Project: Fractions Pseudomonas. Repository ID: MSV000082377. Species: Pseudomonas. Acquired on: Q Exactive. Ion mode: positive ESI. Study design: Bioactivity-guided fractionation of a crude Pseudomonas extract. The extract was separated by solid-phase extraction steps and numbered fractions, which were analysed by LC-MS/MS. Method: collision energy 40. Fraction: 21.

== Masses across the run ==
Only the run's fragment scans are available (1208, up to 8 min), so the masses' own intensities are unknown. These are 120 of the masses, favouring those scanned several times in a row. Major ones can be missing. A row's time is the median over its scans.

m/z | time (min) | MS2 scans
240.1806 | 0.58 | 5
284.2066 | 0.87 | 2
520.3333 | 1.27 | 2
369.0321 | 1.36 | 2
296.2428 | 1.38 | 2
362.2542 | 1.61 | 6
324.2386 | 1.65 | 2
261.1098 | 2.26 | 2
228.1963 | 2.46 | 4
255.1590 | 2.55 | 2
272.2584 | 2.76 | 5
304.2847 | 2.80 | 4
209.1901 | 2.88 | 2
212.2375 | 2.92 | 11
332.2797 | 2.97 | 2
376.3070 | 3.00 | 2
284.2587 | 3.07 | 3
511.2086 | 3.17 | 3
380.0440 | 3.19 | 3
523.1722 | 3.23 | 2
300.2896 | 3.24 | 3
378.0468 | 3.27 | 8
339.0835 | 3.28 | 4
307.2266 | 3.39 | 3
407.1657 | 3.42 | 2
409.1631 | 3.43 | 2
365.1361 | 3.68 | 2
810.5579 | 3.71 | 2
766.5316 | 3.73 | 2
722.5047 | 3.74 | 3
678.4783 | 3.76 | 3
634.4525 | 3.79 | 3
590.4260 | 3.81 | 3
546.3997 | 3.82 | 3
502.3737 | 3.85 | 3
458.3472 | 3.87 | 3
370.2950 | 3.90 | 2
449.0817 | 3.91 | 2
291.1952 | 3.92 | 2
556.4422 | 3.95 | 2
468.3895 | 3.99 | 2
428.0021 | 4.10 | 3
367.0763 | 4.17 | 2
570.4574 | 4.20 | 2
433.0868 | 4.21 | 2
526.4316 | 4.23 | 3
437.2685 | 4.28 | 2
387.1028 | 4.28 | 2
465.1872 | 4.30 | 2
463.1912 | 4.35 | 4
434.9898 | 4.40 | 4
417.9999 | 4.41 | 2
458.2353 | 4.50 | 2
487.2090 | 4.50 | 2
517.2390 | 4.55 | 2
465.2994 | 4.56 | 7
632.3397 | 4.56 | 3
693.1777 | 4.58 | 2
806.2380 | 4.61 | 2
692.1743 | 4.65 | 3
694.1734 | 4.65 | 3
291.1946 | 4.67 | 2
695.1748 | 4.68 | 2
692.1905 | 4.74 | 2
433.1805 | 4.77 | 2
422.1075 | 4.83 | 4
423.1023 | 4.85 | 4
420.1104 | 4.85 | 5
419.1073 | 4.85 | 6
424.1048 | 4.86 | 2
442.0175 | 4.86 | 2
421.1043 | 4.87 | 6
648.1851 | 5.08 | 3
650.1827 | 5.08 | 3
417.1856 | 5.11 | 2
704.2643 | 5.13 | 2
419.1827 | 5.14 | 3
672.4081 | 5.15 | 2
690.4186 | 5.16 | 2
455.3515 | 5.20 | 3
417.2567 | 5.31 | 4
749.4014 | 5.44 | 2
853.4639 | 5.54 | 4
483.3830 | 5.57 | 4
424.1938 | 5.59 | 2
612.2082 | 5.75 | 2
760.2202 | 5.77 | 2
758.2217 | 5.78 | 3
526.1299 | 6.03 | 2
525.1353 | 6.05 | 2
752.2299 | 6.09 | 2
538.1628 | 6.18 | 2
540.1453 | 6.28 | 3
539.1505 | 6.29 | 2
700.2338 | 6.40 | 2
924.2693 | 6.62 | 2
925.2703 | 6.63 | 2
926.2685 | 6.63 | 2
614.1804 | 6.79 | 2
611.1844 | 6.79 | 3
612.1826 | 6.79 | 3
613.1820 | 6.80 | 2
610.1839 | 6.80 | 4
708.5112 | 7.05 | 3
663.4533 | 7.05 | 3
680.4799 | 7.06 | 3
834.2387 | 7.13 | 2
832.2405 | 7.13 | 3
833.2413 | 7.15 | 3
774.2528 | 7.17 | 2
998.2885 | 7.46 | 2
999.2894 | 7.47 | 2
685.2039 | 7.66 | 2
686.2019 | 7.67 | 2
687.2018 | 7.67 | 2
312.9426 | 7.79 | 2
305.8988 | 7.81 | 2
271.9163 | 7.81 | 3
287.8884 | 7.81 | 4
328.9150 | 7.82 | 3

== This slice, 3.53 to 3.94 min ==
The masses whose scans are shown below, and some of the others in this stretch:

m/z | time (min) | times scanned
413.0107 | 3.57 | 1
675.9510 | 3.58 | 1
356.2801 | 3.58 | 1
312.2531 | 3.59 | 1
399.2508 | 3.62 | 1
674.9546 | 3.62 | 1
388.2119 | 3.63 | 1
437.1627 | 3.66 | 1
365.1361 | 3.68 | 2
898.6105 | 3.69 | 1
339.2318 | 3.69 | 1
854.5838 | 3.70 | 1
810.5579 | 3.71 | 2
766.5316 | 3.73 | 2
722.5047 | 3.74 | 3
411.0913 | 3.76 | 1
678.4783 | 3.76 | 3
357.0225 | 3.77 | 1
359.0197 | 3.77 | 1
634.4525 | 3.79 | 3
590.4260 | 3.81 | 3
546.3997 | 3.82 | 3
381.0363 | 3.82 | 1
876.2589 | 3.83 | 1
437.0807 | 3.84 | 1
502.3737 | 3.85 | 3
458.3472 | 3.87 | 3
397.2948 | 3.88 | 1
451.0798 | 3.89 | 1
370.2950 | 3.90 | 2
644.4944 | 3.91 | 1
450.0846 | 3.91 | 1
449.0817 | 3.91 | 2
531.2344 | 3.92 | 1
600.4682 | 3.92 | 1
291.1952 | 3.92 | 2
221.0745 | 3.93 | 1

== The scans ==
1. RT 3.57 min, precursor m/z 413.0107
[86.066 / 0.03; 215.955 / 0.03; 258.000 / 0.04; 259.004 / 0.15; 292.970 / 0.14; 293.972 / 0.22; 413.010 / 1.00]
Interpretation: Composition C20H12Cl2N3OS+; not identified further. What was isolated is the M+1 isotope of that ion.

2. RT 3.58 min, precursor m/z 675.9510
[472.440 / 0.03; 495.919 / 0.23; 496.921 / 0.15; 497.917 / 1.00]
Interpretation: Likely inorganic or metal-containing ion. Confidence 0.65.

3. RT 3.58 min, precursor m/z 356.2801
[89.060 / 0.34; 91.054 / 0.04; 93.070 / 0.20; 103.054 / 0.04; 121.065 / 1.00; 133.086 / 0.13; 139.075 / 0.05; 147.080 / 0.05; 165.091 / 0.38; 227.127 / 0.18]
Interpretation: Composition C20H38NO4+; not identified further. Confidence 1.00.
Peaks:
- 227.127 = C12H19O4+
- 165.091 = C10H13O2+
- 147.080 = C10H11O+
- 139.075 = C8H11O2+
- 121.065 = C8H9O+
- 93.070 = C7H9+
- 91.054 = C7H7+

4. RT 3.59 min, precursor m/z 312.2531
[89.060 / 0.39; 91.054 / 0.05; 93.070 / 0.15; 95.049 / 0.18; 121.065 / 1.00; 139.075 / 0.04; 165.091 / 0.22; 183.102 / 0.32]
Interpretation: [M+NH4]+ of C18H30O3; a weak lead is NP-40, CC(C)(C)CC(C)(C)c1ccc(OCCOCCO)cc1 or something close to it. Confidence 0.50.
Ranked candidates for C18H30O3 [M+NH4]+:
- NP-40, CC(C)(C)CC(C)(C)c1ccc(OCCOCCO)cc1 (0.41)
- not listed (0.59)
Peaks:
- 183.102 = C10H15O3+
- 165.091 = C10H13O2+
- 139.075 = C8H11O2+
- 121.065 = C8H9O+
- 95.049 = C6H7O+
- 93.070 = C7H9+
- 91.054 = C7H7+

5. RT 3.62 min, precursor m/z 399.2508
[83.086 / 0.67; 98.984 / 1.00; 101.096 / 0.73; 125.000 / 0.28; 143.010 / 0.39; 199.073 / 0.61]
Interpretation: [M+H]+ of C18H39O7P: Tri(butoxyethyl)phosphate, CCCCOCCOP(=O)(OCCOCCCC)OCCOCCCC, or an isomer much like it. Confidence 0.91. Class: Organic phosphoric acids and derivatives.
Ranked candidates for C18H39O7P [M+H]+:
- Tri(butoxyethyl)phosphate, CCCCOCCOP(=O)(OCCOCCCC)OCCOCCCC (0.45)
- not listed (0.55)
Peaks:
- 199.073 = C6H16O5P+
- 143.010 = C2H8O5P+
- 125.000 = C2H6O4P+
- 101.096 = C6H13O+
- 98.984 = H4O4P+
- 83.086 = C6H11+

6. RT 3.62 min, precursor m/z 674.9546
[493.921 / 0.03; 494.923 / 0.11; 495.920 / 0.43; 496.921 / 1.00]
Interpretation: Likely inorganic or metal-containing ion. Confidence 0.65.

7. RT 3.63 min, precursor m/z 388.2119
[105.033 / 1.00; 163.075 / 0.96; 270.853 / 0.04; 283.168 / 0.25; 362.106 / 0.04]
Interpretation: Best ion formula, uncertain: C22H30NO5+. Confidence 0.79.
Peaks:
- 283.168 = C19H23O2+
- 163.075 = C10H11O2+
- 105.033 = C7H5O+

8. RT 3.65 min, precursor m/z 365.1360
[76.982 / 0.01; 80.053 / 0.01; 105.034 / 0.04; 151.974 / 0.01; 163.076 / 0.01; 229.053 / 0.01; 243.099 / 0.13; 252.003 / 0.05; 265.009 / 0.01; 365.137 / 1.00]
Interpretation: Best ion formula, uncertain: C20H22NaO5+. Confidence 0.83.
Ranked candidates for C20H22O5 [M+Na]+:
- Di(propylene glycol) dibenzoate, CC(COCC(C)OC(=O)c1ccccc1)OC(=O)c1ccccc1 (0.28)
- 2-(2-benzoyloxypropoxy)propyl benzoate, CC(COC(=O)c1ccccc1)OCC(C)OC(=O)c1ccccc1 (0.04)
- not listed (0.68)
Peaks:
- 365.137 = C20H22NaO5+ (precursor)
- 243.099 = C13H16NaO3+
- 163.076 = C10H11O2+
- 105.034 = C7H5O+

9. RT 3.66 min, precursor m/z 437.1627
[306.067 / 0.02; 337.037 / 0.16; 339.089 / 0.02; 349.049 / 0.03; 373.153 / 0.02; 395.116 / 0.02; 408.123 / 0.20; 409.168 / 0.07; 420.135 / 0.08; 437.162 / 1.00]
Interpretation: Neutral losses: NH3 to 420.135, CO to 409.168, C3H6 to 395.116. Tentative formulas, best first: C25H26ClN2O3+, score 0.35. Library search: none.

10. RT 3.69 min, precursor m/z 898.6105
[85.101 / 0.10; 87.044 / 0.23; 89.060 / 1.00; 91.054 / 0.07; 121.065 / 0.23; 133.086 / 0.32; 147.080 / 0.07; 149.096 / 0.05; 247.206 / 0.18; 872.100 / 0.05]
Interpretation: [M+NH4]+ of C45H84O16; a weak lead is CCCCCCCCCc1ccc(OCCOCCOCCOCCOCCOCCOCCOCCOCCOCCOCCOCCOCCOCCOCCO)cc1 or something close to it. Confidence 0.51.
Ranked candidates for C45H84O16 [M+NH4]+:
- CCCCCCCCCc1ccc(OCCOCCOCCOCCOCCOCCOCCOCCOCCOCCOCCOCCOCCOCCOCCO)cc1 (0.21)
- CCC(C)CCC(CC)c1ccc(OCCOCCOCCOCCOCCOCCOCCOCCOCCOCCOCCOCCOCCOCCOCCO)cc1 (0.04)
- not listed (0.75)
Peaks:
- 247.206 = C17H27O+
- 149.096 = C10H13O+
- 147.080 = C10H11O+
- 133.086 = C6H13O3+
- 121.065 = C8H9O+
- 91.054 = C7H7+
- 89.060 = C4H9O2+
- 87.044 = C4H7O2+
- 85.101 = C6H13+

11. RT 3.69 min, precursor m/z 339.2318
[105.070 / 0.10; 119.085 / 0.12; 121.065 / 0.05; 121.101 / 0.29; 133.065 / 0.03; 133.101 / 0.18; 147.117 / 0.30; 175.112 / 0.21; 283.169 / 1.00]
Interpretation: Composition C23H31O2+; not identified further. Confidence 0.92.
Peaks:
- 283.169 = C19H23O2+
- 175.112 = C12H15O+
- 147.117 = C11H15+
- 133.101 = C10H13+
- 121.101 = C9H13+
- 121.065 = C8H9O+
- 119.085 = C9H11+
- 105.070 = C8H9+

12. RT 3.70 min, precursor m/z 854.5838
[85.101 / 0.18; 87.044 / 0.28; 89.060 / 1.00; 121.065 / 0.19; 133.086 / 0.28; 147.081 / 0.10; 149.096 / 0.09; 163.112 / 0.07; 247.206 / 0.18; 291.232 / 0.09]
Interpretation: [M+NH4]+ of C43H80O15; a weak lead is CCCCCCCCCc1ccc(OCCOCCOCCOCCOCCOCCOCCOCCOCCOCCOCCOCCOCCOCCO)cc1 or something close to it. Confidence 0.52.
Ranked candidates for C43H80O15 [M+NH4]+:
- CCCCCCCCCc1ccc(OCCOCCOCCOCCOCCOCCOCCOCCOCCOCCOCCOCCOCCOCCO)cc1 (0.17)
- CCC(C)CCC(CC)c1ccc(OCCOCCOCCOCCOCCOCCOCCOCCOCCOCCOCCOCCOCCOCCO)cc1 (0.06)
- CCCCCCC(C)(C)c1ccc(OCCOCCOCCOCCOCCOCCOCCOCCOCCOCCOCCOCCOCCOCCO)cc1 (0.04)
- not listed (0.73)
Peaks:
- 291.232 = C19H31O2+
- 247.206 = C17H27O+
- 163.112 = C11H15O+
- 149.096 = C10H13O+
- 147.081 = C10H11O+
- 133.086 = C6H13O3+
- 121.065 = C8H9O+
- 89.060 = C4H9O2+
- 87.044 = C4H7O2+
- 85.101 = C6H13+

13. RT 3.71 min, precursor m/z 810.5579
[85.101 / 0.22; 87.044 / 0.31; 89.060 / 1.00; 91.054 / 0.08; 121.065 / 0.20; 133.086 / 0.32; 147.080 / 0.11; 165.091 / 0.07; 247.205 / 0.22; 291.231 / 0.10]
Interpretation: [M+NH4]+ of C41H76O14; a weak lead is CCCCCCCCCc1ccc(OCCOCCOCCOCCOCCOCCOCCOCCOCCOCCOCCOCCOCCO)cc1 or something close to it. Confidence 0.52.
Ranked candidates for C41H76O14 [M+NH4]+:
- CCCCCCCCCc1ccc(OCCOCCOCCOCCOCCOCCOCCOCCOCCOCCOCCOCCOCCO)cc1 (0.12)
- CCCCCCC(C)(C)c1ccc(OCCOCCOCCOCCOCCOCCOCCOCCOCCOCCOCCOCCOCCO)cc1 (0.05)
- CCC(C)CCC(CC)c1ccc(OCCOCCOCCOCCOCCOCCOCCOCCOCCOCCOCCOCCOCCO)cc1 (0.05)
- CCCCCC(C)(CC)c1ccc(OCCOCCOCCOCCOCCOCCOCCOCCOCCOCCOCCOCCOCCO)cc1 (0.03)
- not listed (0.75)
Peaks:
- 291.231 = C19H31O2+
- 247.205 = C17H27O+
- 165.091 = C10H13O2+
- 147.080 = C10H11O+
- 133.086 = C6H13O3+
- 121.065 = C8H9O+
- 91.054 = C7H7+
- 89.060 = C4H9O2+
- 87.044 = C4H7O2+
- 85.101 = C6H13+

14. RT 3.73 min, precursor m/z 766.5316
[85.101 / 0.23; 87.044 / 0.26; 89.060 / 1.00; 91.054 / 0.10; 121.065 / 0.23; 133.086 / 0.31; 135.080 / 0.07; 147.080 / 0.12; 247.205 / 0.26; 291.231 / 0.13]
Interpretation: [M+NH4]+ of C39H72O13; a weak lead is CCCCCCCCCc1ccc(OCCOCCOCCOCCOCCOCCOCCOCCOCCOCCOCCOCCO)cc1 or something close to it. Confidence 0.52.
Ranked candidates for C39H72O13 [M+NH4]+:
- CCCCCCCCCc1ccc(OCCOCCOCCOCCOCCOCCOCCOCCOCCOCCOCCOCCO)cc1 (0.17)
- CCCCCCC(C)(C)c1ccc(OCCOCCOCCOCCOCCOCCOCCOCCOCCOCCOCCOCCO)cc1 (0.04)
- not listed (0.79)
Peaks:
- 291.231 = C19H31O2+
- 247.205 = C17H27O+
- 147.080 = C10H11O+
- 135.080 = C9H11O+
- 133.086 = C6H13O3+
- 121.065 = C8H9O+
- 91.054 = C7H7+
- 89.060 = C4H9O2+
- 87.044 = C4H7O2+
- 85.101 = C6H13+

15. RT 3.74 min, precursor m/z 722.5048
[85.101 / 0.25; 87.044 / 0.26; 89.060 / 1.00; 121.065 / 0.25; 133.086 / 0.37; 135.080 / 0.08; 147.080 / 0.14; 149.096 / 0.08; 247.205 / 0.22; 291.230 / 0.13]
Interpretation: [M+NH4]+ of C37H68O12; a weak lead is CCCCCCCCCc1ccc(OCCOCCOCCOCCOCCOCCOCCOCCOCCOCCOCCO)cc1 or something close to it. Confidence 0.52. Class: Phenol ethers.
Ranked candidates for C37H68O12 [M+NH4]+:
- CCCCCCCCCc1ccc(OCCOCCOCCOCCOCCOCCOCCOCCOCCOCCOCCO)cc1 (0.20)
- CCCCCCC(C)(C)c1ccc(OCCOCCOCCOCCOCCOCCOCCOCCOCCOCCOCCO)cc1 (0.11)
- CCC(C)CCC(CC)c1ccc(OCCOCCOCCOCCOCCOCCOCCOCCOCCOCCOCCO)cc1 (0.06)
- not listed (0.63)
Peaks:
- 291.230 = C19H31O2+
- 247.205 = C17H27O+
- 149.096 = C10H13O+
- 147.080 = C10H11O+
- 135.080 = C9H11O+
- 133.086 = C6H13O3+
- 121.065 = C8H9O+
- 89.060 = C4H9O2+
- 87.044 = C4H7O2+
- 85.101 = C6H13+

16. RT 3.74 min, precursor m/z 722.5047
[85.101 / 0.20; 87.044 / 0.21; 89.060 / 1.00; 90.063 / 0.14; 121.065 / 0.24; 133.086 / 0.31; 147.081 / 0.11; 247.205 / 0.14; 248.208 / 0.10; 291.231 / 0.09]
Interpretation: [M+NH4]+ of C37H68O12; a weak lead is CCCCCCCCCc1ccc(OCCOCCOCCOCCOCCOCCOCCOCCOCCOCCOCCO)cc1 or something close to it. Confidence 0.52.
Ranked candidates for C37H68O12 [M+NH4]+:
- CCCCCCCCCc1ccc(OCCOCCOCCOCCOCCOCCOCCOCCOCCOCCOCCO)cc1 (0.34)
- CCCCCCC(C)(C)c1ccc(OCCOCCOCCOCCOCCOCCOCCOCCOCCOCCOCCO)cc1 (0.09)
- CCC(C)CCC(CC)c1ccc(OCCOCCOCCOCCOCCOCCOCCOCCOCCOCCOCCO)cc1 (0.04)
- not listed (0.53)
Peaks:
- 291.231 = C19H31O2+
- 247.205 = C17H27O+
- 147.081 = C10H11O+
- 133.086 = C6H13O3+
- 121.065 = C8H9O+
- 89.060 = C4H9O2+
- 87.044 = C4H7O2+
- 85.101 = C6H13+

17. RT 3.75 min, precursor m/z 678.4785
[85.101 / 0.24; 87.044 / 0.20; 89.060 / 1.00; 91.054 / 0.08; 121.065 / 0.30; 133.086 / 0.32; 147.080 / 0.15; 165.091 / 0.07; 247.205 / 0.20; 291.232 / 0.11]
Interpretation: [M+NH4]+ of C35H64O11; a weak lead is CCCCCCCCCc1ccc(OCCOCCOCCOCCOCCOCCOCCOCCOCCOCCO)cc1 or something close to it. Confidence 0.52.
Ranked candidates for C35H64O11 [M+NH4]+:
- CCCCCCCCCc1ccc(OCCOCCOCCOCCOCCOCCOCCOCCOCCOCCO)cc1 (0.09)
- CCCCCCC(C)(C)c1ccc(OCCOCCOCCOCCOCCOCCOCCOCCOCCOCCO)cc1 (0.09)
- CC(C)CC(C)CC(C)c1ccc(OCCOCCOCCOCCOCCOCCOCCOCCOCCOCCO)cc1 (0.06)
- not listed (0.76)
Peaks:
- 291.232 = C19H31O2+
- 247.205 = C17H27O+
- 165.091 = C10H13O2+
- 147.080 = C10H11O+
- 133.086 = C6H13O3+
- 121.065 = C8H9O+
- 91.054 = C7H7+
- 89.060 = C4H9O2+
- 87.044 = C4H7O2+
- 85.101 = C6H13+

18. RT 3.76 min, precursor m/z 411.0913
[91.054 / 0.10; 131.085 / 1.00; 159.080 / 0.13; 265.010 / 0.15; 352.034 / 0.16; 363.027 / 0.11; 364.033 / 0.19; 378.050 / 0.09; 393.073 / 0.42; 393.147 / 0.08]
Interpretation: Low-mass fragments fit 131.085 C10H11+, 91.054 C7H7+. No formula scored well. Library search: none.

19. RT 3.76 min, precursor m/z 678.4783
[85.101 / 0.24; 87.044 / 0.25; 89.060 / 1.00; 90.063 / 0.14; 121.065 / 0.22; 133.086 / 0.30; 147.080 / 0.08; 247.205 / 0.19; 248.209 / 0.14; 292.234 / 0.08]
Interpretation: [M+NH4]+ of C35H64O11; a weak lead is CCCCCCCCCc1ccc(OCCOCCOCCOCCOCCOCCOCCOCCOCCOCCO)cc1 or something close to it. Confidence 0.52.
Ranked candidates for C35H64O11 [M+NH4]+:
- CCCCCCCCCc1ccc(OCCOCCOCCOCCOCCOCCOCCOCCOCCOCCO)cc1 (0.09)
- CCCCCCC(C)(C)c1ccc(OCCOCCOCCOCCOCCOCCOCCOCCOCCOCCO)cc1 (0.09)
- CC(C)CC(C)CC(C)c1ccc(OCCOCCOCCOCCOCCOCCOCCOCCOCCOCCO)cc1 (0.06)
- not listed (0.76)
Peaks:
- 247.205 = C17H27O+
- 147.080 = C10H11O+
- 133.086 = C6H13O3+
- 121.065 = C8H9O+
- 89.060 = C4H9O2+
- 87.044 = C4H7O2+
- 85.101 = C6H13+

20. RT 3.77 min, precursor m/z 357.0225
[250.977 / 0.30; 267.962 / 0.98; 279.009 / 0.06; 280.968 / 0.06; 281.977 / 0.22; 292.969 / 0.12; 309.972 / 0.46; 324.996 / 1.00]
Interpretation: Best ion formula, uncertain: C15H15Cl2N2O2S+. Confidence 0.81.
Peaks:
- 324.996 = C14H11Cl2N2OS+
- 309.972 = C13H8Cl2N2OS+•
- 292.969 = C13H7Cl2N2S+
- 281.977 = C12H8Cl2N2S+•
- 279.009 = C13H9Cl2N2O+
- 267.962 = C11H6Cl2N2S+•
- 250.977 = C11H5Cl2N2O+

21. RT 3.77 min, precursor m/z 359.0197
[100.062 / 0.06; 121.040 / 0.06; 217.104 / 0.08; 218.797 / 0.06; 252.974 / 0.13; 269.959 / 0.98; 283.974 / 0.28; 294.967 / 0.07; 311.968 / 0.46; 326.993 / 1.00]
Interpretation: Best ion formula, uncertain: C15H15Cl2N2O2S+. What was isolated is the M+2 isotope of that ion.

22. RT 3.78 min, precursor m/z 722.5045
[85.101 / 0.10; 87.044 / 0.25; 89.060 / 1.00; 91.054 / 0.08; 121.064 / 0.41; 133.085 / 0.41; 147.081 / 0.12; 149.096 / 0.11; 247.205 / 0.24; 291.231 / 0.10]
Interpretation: [M+NH4]+ of C37H68O12; a weak lead is CCCCCCCCCc1ccc(OCCOCCOCCOCCOCCOCCOCCOCCOCCOCCOCCO)cc1 or something close to it. Confidence 0.52.
Ranked candidates for C37H68O12 [M+NH4]+:
- CCCCCCCCCc1ccc(OCCOCCOCCOCCOCCOCCOCCOCCOCCOCCOCCO)cc1 (0.19)
- CCCCCCC(C)(C)c1ccc(OCCOCCOCCOCCOCCOCCOCCOCCOCCOCCOCCO)cc1 (0.11)
- CCC(C)CCC(CC)c1ccc(OCCOCCOCCOCCOCCOCCOCCOCCOCCOCCOCCO)cc1 (0.06)
- not listed (0.64)
Peaks:
- 291.231 = C19H31O2+
- 247.205 = C17H27O+
- 149.096 = C10H13O+
- 147.081 = C10H11O+
- 133.085 = C6H13O3+
- 121.064 = C8H9O+
- 91.054 = C7H7+
- 89.060 = C4H9O2+
- 87.044 = C4H7O2+
- 85.101 = C6H13+

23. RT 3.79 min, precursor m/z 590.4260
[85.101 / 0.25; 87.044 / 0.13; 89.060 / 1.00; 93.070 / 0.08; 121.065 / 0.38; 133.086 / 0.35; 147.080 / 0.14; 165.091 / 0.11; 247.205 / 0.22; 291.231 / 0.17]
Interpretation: [M+NH4]+ of C31H56O9; a weak lead is CCCCCCCCCc1ccc(OCCOCCOCCOCCOCCOCCOCCOCCO)cc1 or something close to it. Confidence 0.52.
Ranked candidates for C31H56O9 [M+NH4]+:
- CCCCCCCCCc1ccc(OCCOCCOCCOCCOCCOCCOCCOCCO)cc1 (0.16)
- CCCCCCC(C)(C)c1ccc(OCCOCCOCCOCCOCCOCCOCCOCCO)cc1 (0.16)
- not listed (0.68)
Peaks:
- 291.231 = C19H31O2+
- 247.205 = C17H27O+
- 165.091 = C10H13O2+
- 147.080 = C10H11O+
- 121.065 = C8H9O+
- 93.070 = C7H9+
- 87.044 = C4H7O2+
- 85.101 = C6H13+

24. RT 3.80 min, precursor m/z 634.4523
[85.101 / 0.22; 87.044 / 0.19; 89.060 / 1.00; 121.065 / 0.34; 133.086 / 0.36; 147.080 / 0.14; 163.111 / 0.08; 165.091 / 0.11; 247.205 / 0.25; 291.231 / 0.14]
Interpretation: Formula C33H60O10, ion [M+NH4]+. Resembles Nonoxynol-9 (CCCCCCCCCc1ccc(OCCOCCOCCOCCOCCOCCOCCOCCOCCO)cc1) but not peak for peak; possibly an isomer.
Peaks:
- 291.231 = C19H31O2+
- 247.205 = C17H27O+
- 165.091 = C10H13O2+
- 163.111 = C11H15O+
- 147.080 = C10H11O+
- 133.086 = C6H13O3+
- 121.065 = C8H9O+
- 89.060 = C4H9O2+
- 87.044 = C4H7O2+
- 85.101 = C6H13+

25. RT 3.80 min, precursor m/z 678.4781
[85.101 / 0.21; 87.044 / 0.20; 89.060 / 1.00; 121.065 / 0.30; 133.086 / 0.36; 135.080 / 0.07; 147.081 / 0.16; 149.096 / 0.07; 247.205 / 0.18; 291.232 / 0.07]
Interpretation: [M+NH4]+ of C35H64O11; a weak lead is CCCCCCCCCc1ccc(OCCOCCOCCOCCOCCOCCOCCOCCOCCOCCO)cc1 or something close to it. Confidence 0.52.
Ranked candidates for C35H64O11 [M+NH4]+:
- CCCCCCCCCc1ccc(OCCOCCOCCOCCOCCOCCOCCOCCOCCOCCO)cc1 (0.09)
- CCCCCCC(C)(C)c1ccc(OCCOCCOCCOCCOCCOCCOCCOCCOCCOCCO)cc1 (0.09)
- CC(C)CC(C)CC(C)c1ccc(OCCOCCOCCOCCOCCOCCOCCOCCOCCOCCO)cc1 (0.06)
- not listed (0.76)
Peaks:
- 291.232 = C19H31O2+
- 247.205 = C17H27O+
- 149.096 = C10H13O+
- 147.081 = C10H11O+
- 135.080 = C9H11O+
- 133.086 = C6H13O3+
- 121.065 = C8H9O+
- 89.060 = C4H9O2+
- 87.044 = C4H7O2+
- 85.101 = C6H13+

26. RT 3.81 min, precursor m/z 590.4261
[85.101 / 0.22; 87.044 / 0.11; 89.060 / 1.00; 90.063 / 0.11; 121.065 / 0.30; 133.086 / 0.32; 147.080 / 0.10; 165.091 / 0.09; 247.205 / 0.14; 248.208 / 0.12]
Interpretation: [M+NH4]+ of C31H56O9; a weak lead is CCCCCCCCCc1ccc(OCCOCCOCCOCCOCCOCCOCCOCCO)cc1 or something close to it. Confidence 0.52.
Ranked candidates for C31H56O9 [M+NH4]+:
- CCCCCCCCCc1ccc(OCCOCCOCCOCCOCCOCCOCCOCCO)cc1 (0.15)
- CCCCCCC(C)(C)c1ccc(OCCOCCOCCOCCOCCOCCOCCOCCO)cc1 (0.15)
- not listed (0.70)
Peaks:
- 247.205 = C17H27O+
- 165.091 = C10H13O2+
- 147.080 = C10H11O+
- 121.065 = C8H9O+
- 87.044 = C4H7O2+
- 85.101 = C6H13+

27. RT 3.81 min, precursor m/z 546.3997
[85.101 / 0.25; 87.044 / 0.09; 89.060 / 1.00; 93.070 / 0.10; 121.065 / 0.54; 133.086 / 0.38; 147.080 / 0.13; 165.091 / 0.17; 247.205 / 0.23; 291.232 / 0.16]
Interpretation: [M+NH4]+ of C29H52O8; a weak lead is CCCCCCCCCc1ccc(OCCOCCOCCOCCOCCOCCOCCO)cc1 or something close to it. Confidence 0.52.
Ranked candidates for C29H52O8 [M+NH4]+:
- CCCCCCCCCc1ccc(OCCOCCOCCOCCOCCOCCOCCO)cc1 (0.11)
- CCCCCCC(C)(C)c1ccc(OCCOCCOCCOCCOCCOCCOCCO)cc1 (0.11)
- not listed (0.78)
Peaks:
- 291.232 = C19H31O2+
- 247.205 = C17H27O+
- 165.091 = C10H13O2+
- 147.080 = C10H11O+
- 121.065 = C8H9O+
- 93.070 = C7H9+
- 87.044 = C4H7O2+
- 85.101 = C6H13+

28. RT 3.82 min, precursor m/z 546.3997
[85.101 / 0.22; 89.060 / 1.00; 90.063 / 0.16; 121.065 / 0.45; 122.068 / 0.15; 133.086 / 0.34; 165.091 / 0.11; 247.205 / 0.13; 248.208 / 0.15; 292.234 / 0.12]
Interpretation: [M+NH4]+ of C29H52O8; a weak lead is CCCCCCCCCc1ccc(OCCOCCOCCOCCOCCOCCOCCO)cc1 or something close to it. Confidence 0.52.
Ranked candidates for C29H52O8 [M+NH4]+:
- CCCCCCCCCc1ccc(OCCOCCOCCOCCOCCOCCOCCO)cc1 (0.11)
- CCCCCCC(C)(C)c1ccc(OCCOCCOCCOCCOCCOCCOCCO)cc1 (0.11)
- not listed (0.78)
Peaks:
- 247.205 = C17H27O+
- 165.091 = C10H13O2+
- 121.065 = C8H9O+
- 85.101 = C6H13+

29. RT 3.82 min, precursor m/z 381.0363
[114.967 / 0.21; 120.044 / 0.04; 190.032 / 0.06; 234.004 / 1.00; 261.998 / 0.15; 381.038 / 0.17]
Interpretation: Best ion formula, uncertain: C19H13N2O3S2+. Confidence 0.67.
Peaks:
- 381.038 = C19H13N2O3S2+ (precursor)
- 261.998 = C12H8NO2S2+
- 234.004 = C11H8NOS2+
- 190.032 = C10H8NOS+
- 114.967 = C4H3S2+

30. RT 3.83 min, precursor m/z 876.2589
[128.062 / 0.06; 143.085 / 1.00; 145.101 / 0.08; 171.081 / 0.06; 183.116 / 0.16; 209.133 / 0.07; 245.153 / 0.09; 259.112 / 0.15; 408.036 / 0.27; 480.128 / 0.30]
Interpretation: Low-mass fragments fit 145.101 C11H13+, 143.085 C11H11+. No formula scored well. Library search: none.

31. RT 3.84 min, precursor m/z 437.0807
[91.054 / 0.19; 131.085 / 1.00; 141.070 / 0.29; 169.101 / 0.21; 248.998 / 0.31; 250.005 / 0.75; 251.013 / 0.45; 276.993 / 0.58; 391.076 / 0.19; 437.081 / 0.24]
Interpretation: Neutral losses: CH2O2 to 391.076. Low-mass fragments fit 169.101 C13H13+, 141.070 C11H9+, 131.085 C10H11+, 91.054 C7H7+. Commonly read as 91.054 (benzyl or tropylium), though other structures fit. Tentative formulas, best first: C18H17N2O11+, score 0.30; C22H17N2O6S+, score 0.26; C24H19Cl2N2O2+, score 0.15. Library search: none.

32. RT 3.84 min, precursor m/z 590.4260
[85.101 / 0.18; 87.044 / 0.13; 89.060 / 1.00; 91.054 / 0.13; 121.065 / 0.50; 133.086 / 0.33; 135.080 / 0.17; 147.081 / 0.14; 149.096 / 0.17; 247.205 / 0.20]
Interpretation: [M+NH4]+ of C31H56O9; a weak lead is CCCCCCCCCc1ccc(OCCOCCOCCOCCOCCOCCOCCOCCO)cc1 or something close to it. Confidence 0.52.
Ranked candidates for C31H56O9 [M+NH4]+:
- CCCCCCCCCc1ccc(OCCOCCOCCOCCOCCOCCOCCOCCO)cc1 (0.15)
- CCCCCCC(C)(C)c1ccc(OCCOCCOCCOCCOCCOCCOCCOCCO)cc1 (0.15)
- not listed (0.70)
Peaks:
- 247.205 = C17H27O+
- 149.096 = C10H13O+
- 147.081 = C10H11O+
- 135.080 = C9H11O+
- 121.065 = C8H9O+
- 91.054 = C7H7+
- 87.044 = C4H7O2+
- 85.101 = C6H13+

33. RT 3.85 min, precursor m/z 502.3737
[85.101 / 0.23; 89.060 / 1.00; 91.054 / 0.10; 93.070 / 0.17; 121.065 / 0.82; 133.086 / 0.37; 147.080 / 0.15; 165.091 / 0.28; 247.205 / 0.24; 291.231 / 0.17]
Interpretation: Ion C27H52NO7+, likely [M+NH4]+ of C27H48O7; structure open. Confidence 0.97. Class: Benzene and substituted derivatives.
Ranked candidates for C27H48O7 [M+NH4]+:
- CCCCCCC(C)(C)c1ccc(OCCOCCOCCOCCOCCOCCO)cc1 (0.21)
- CCCCCCCCCc1ccc(OCCOCCOCCOCCOCCOCCO)cc1 (0.14)
- not listed (0.65)
Peaks:
- 247.205 = C17H27O+
- 165.091 = C10H13O2+
- 147.080 = C10H11O+
- 121.065 = C8H9O+
- 93.070 = C7H9+
- 91.054 = C7H7+
- 85.101 = C6H13+

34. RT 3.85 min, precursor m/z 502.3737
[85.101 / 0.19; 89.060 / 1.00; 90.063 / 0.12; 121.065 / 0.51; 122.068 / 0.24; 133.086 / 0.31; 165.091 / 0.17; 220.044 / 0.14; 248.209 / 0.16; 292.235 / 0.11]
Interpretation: [M+NH4]+ of C27H48O7; a weak lead is CCCCCCCCCc1ccc(OCCOCCOCCOCCOCCOCCO)cc1 or something close to it. Confidence 0.52.
Ranked candidates for C27H48O7 [M+NH4]+:
- CCCCCCCCCc1ccc(OCCOCCOCCOCCOCCOCCO)cc1 (0.41)
- CCCCCCC(C)(C)c1ccc(OCCOCCOCCOCCOCCOCCO)cc1 (0.15)
- CCCCCCCCCc1ccccc1OCCOCCOCCOCCOCCOCCO (0.05)
- not listed (0.39)
Peaks:
- 165.091 = C10H13O2+
- 121.065 = C8H9O+
- 85.101 = C6H13+

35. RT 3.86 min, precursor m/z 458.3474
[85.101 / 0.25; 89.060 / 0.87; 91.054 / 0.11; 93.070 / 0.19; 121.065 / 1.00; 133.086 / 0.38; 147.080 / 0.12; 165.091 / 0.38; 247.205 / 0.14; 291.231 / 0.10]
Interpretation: Ion C25H48NO6+, likely [M+NH4]+ of C25H44O6; structure open. Confidence 0.97.
Ranked candidates for C25H44O6 [M+NH4]+:
- CCCCCCC(C)(C)c1ccc(OCCOCCOCCOCCOCCO)cc1 (0.28)
- CCCCCCCCCc1ccc(OCCOCCOCCOCCOCCO)cc1 (0.14)
- not listed (0.58)
Peaks:
- 247.205 = C17H27O+
- 165.091 = C10H13O2+
- 147.080 = C10H11O+
- 121.065 = C8H9O+
- 93.070 = C7H9+
- 91.054 = C7H7+
- 85.101 = C6H13+

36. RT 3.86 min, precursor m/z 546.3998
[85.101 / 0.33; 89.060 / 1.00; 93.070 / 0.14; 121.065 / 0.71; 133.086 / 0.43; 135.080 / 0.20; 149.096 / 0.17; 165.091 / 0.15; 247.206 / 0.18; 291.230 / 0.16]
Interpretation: [M+NH4]+ of C29H52O8; a weak lead is CCCCCCCCCc1ccc(OCCOCCOCCOCCOCCOCCOCCO)cc1 or something close to it. Confidence 0.52. Class: Benzene and substituted derivatives.
Ranked candidates for C29H52O8 [M+NH4]+:
- CCCCCCCCCc1ccc(OCCOCCOCCOCCOCCOCCOCCO)cc1 (0.11)
- CCCCCCC(C)(C)c1ccc(OCCOCCOCCOCCOCCOCCOCCO)cc1 (0.11)
- not listed (0.78)
Peaks:
- 291.230 = C19H31O2+
- 247.206 = C17H27O+
- 165.091 = C10H13O2+
- 149.096 = C10H13O+
- 135.080 = C9H11O+
- 121.065 = C8H9O+
- 93.070 = C7H9+
- 85.101 = C6H13+

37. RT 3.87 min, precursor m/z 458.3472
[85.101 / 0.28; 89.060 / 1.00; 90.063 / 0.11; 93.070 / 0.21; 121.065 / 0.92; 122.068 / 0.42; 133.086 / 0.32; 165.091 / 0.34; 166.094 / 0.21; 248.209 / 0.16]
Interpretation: [M+NH4]+ of C25H44O6; a weak lead is CCCCCCCCCc1ccc(OCCOCCOCCOCCOCCO)cc1 or something close to it. Confidence 0.50.
Ranked candidates for C25H44O6 [M+NH4]+:
- CCCCCCCCCc1ccc(OCCOCCOCCOCCOCCO)cc1 (0.16)
- CCCCCCC(C)(C)c1ccc(OCCOCCOCCOCCOCCO)cc1 (0.13)
- not listed (0.71)
Peaks:
- 165.091 = C10H13O2+
- 121.065 = C8H9O+
- 93.070 = C7H9+
- 85.101 = C6H13+

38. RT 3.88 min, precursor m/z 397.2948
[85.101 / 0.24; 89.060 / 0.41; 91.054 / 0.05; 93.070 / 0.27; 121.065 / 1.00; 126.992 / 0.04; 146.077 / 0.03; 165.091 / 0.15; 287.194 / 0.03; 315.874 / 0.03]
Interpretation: Ion C23H41O5+, likely [M+H]+ of C23H40O5; structure open. Confidence 0.94.
Ranked candidates for C23H40O5 [M+H]+:
- CCCCCCC(C)(C)c1ccc(OCCOCCOCCOCCO)cc1 (0.25)
- nonoxynol 4, CCCCCCCCCc1ccc(OCCOCCOCCOCCO)cc1 (0.19)
- not listed (0.56)
Peaks:
- 165.091 = C10H13O2+
- 121.065 = C8H9O+
- 93.070 = C7H9+
- 91.054 = C7H7+
- 85.101 = C6H13+

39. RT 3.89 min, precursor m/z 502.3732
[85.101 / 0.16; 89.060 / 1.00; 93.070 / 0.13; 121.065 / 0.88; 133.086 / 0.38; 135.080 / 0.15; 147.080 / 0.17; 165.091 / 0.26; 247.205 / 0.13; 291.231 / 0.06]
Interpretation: [M+NH4]+ of C27H48O7; a weak lead is CCCCCCCCCc1ccc(OCCOCCOCCOCCOCCOCCO)cc1 or something close to it. Confidence 0.52.
Ranked candidates for C27H48O7 [M+NH4]+:
- CCCCCCCCCc1ccc(OCCOCCOCCOCCOCCOCCO)cc1 (0.41)
- CCCCCCC(C)(C)c1ccc(OCCOCCOCCOCCOCCOCCO)cc1 (0.15)
- CCCCCCCCCc1ccccc1OCCOCCOCCOCCOCCOCCO (0.05)
- not listed (0.39)
Peaks:
- 247.205 = C17H27O+
- 165.091 = C10H13O2+
- 147.080 = C10H11O+
- 135.080 = C9H11O+
- 121.065 = C8H9O+
- 93.070 = C7H9+
- 85.101 = C6H13+

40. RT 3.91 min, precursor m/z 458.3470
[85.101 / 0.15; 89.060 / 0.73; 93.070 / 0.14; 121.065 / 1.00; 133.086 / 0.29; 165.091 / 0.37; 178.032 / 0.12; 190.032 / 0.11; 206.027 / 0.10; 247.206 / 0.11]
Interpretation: Ion C25H48NO6+, likely [M+NH4]+ of C25H44O6; structure open. Confidence 0.94. Class: Benzene and substituted derivatives.
Ranked candidates for C25H44O6 [M+NH4]+:
- CCCCCCC(C)(C)c1ccc(OCCOCCOCCOCCOCCO)cc1 (0.28)
- CCCCCCCCCc1ccc(OCCOCCOCCOCCOCCO)cc1 (0.14)
- not listed (0.58)
Peaks:
- 247.206 = C17H27O+
- 165.091 = C10H13O2+
- 121.065 = C8H9O+
- 93.070 = C7H9+
- 85.101 = C6H13+

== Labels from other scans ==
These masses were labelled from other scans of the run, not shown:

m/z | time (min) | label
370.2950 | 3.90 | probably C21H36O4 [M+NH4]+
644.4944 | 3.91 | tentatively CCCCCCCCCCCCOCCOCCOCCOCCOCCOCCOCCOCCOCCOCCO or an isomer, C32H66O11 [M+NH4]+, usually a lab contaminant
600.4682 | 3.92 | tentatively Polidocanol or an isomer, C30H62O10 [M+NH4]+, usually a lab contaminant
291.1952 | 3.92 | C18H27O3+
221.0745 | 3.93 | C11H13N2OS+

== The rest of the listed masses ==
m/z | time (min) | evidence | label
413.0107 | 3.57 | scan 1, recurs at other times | perhaps an isotope peak of C20H12Cl2N3OS+ (perhaps background, or a peak's tail)
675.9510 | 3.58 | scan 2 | probably an inorganic or metal-containing ion
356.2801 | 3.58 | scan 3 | C20H38NO4+
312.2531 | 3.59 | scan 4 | tentatively NP-40 or an isomer, C18H30O3 [M+NH4]+, usually a lab contaminant
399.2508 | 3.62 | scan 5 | Tri(butoxyethyl)phosphate or an isomer, C18H39O7P [M+H]+, usually a lab contaminant
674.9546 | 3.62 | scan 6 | probably an inorganic or metal-containing ion
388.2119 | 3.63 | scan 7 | tentatively C22H30NO5+
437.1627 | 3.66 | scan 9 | unassigned
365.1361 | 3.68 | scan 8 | tentatively C20H22NaO5+
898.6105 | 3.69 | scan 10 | tentatively CCCCCCCCCc1ccc(OCCOCCOCCOCCOCCOCCOCCOCCOCCOCCOCCOCCOCCOCCOCCO)cc1 or an isomer, C45H84O16 [M+NH4]+, usually a lab contaminant
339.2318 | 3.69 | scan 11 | C23H31O2+
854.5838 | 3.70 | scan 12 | tentatively CCCCCCCCCc1ccc(OCCOCCOCCOCCOCCOCCOCCOCCOCCOCCOCCOCCOCCOCCO)cc1 or an isomer, C43H80O15 [M+NH4]+, usually a lab contaminant
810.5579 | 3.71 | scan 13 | tentatively CCCCCCCCCc1ccc(OCCOCCOCCOCCOCCOCCOCCOCCOCCOCCOCCOCCOCCO)cc1 or an isomer, C41H76O14 [M+NH4]+, usually a lab contaminant
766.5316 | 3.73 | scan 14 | tentatively CCCCCCCCCc1ccc(OCCOCCOCCOCCOCCOCCOCCOCCOCCOCCOCCOCCO)cc1 or an isomer, C39H72O13 [M+NH4]+, usually a lab contaminant
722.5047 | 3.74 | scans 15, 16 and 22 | tentatively CCCCCCCCCc1ccc(OCCOCCOCCOCCOCCOCCOCCOCCOCCOCCOCCO)cc1 or an isomer, C37H68O12 [M+NH4]+, usually a lab contaminant
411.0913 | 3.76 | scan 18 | unassigned
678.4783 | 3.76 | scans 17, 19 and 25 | tentatively CCCCCCCCCc1ccc(OCCOCCOCCOCCOCCOCCOCCOCCOCCOCCO)cc1 or an isomer, C35H64O11 [M+NH4]+, usually a lab contaminant
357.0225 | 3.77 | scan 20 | tentatively C15H15Cl2N2O2S+
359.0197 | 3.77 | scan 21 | perhaps an isotope peak of C15H15Cl2N2O2S+
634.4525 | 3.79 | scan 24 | tentatively Nonoxynol-9 or an isomer, C33H60O10 [M+NH4]+, usually a lab contaminant
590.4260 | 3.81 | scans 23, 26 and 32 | tentatively CCCCCCCCCc1ccc(OCCOCCOCCOCCOCCOCCOCCOCCO)cc1 or an isomer, C31H56O9 [M+NH4]+, usually a lab contaminant
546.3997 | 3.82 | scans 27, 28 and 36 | tentatively CCCCCCCCCc1ccc(OCCOCCOCCOCCOCCOCCOCCO)cc1 or an isomer, C29H52O8 [M+NH4]+, usually a lab contaminant
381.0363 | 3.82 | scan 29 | tentatively C19H13N2O3S2+
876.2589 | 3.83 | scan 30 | unassigned
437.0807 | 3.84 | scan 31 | unassigned
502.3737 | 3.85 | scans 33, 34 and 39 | tentatively CCCCCCCCCc1ccc(OCCOCCOCCOCCOCCOCCO)cc1 or an isomer, C27H48O7 [M+NH4]+, usually a lab contaminant
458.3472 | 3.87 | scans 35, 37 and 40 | tentatively CCCCCCCCCc1ccc(OCCOCCOCCOCCOCCO)cc1 or an isomer, C25H44O6 [M+NH4]+, usually a lab contaminant
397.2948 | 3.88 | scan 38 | probably C23H40O5 [M+H]+
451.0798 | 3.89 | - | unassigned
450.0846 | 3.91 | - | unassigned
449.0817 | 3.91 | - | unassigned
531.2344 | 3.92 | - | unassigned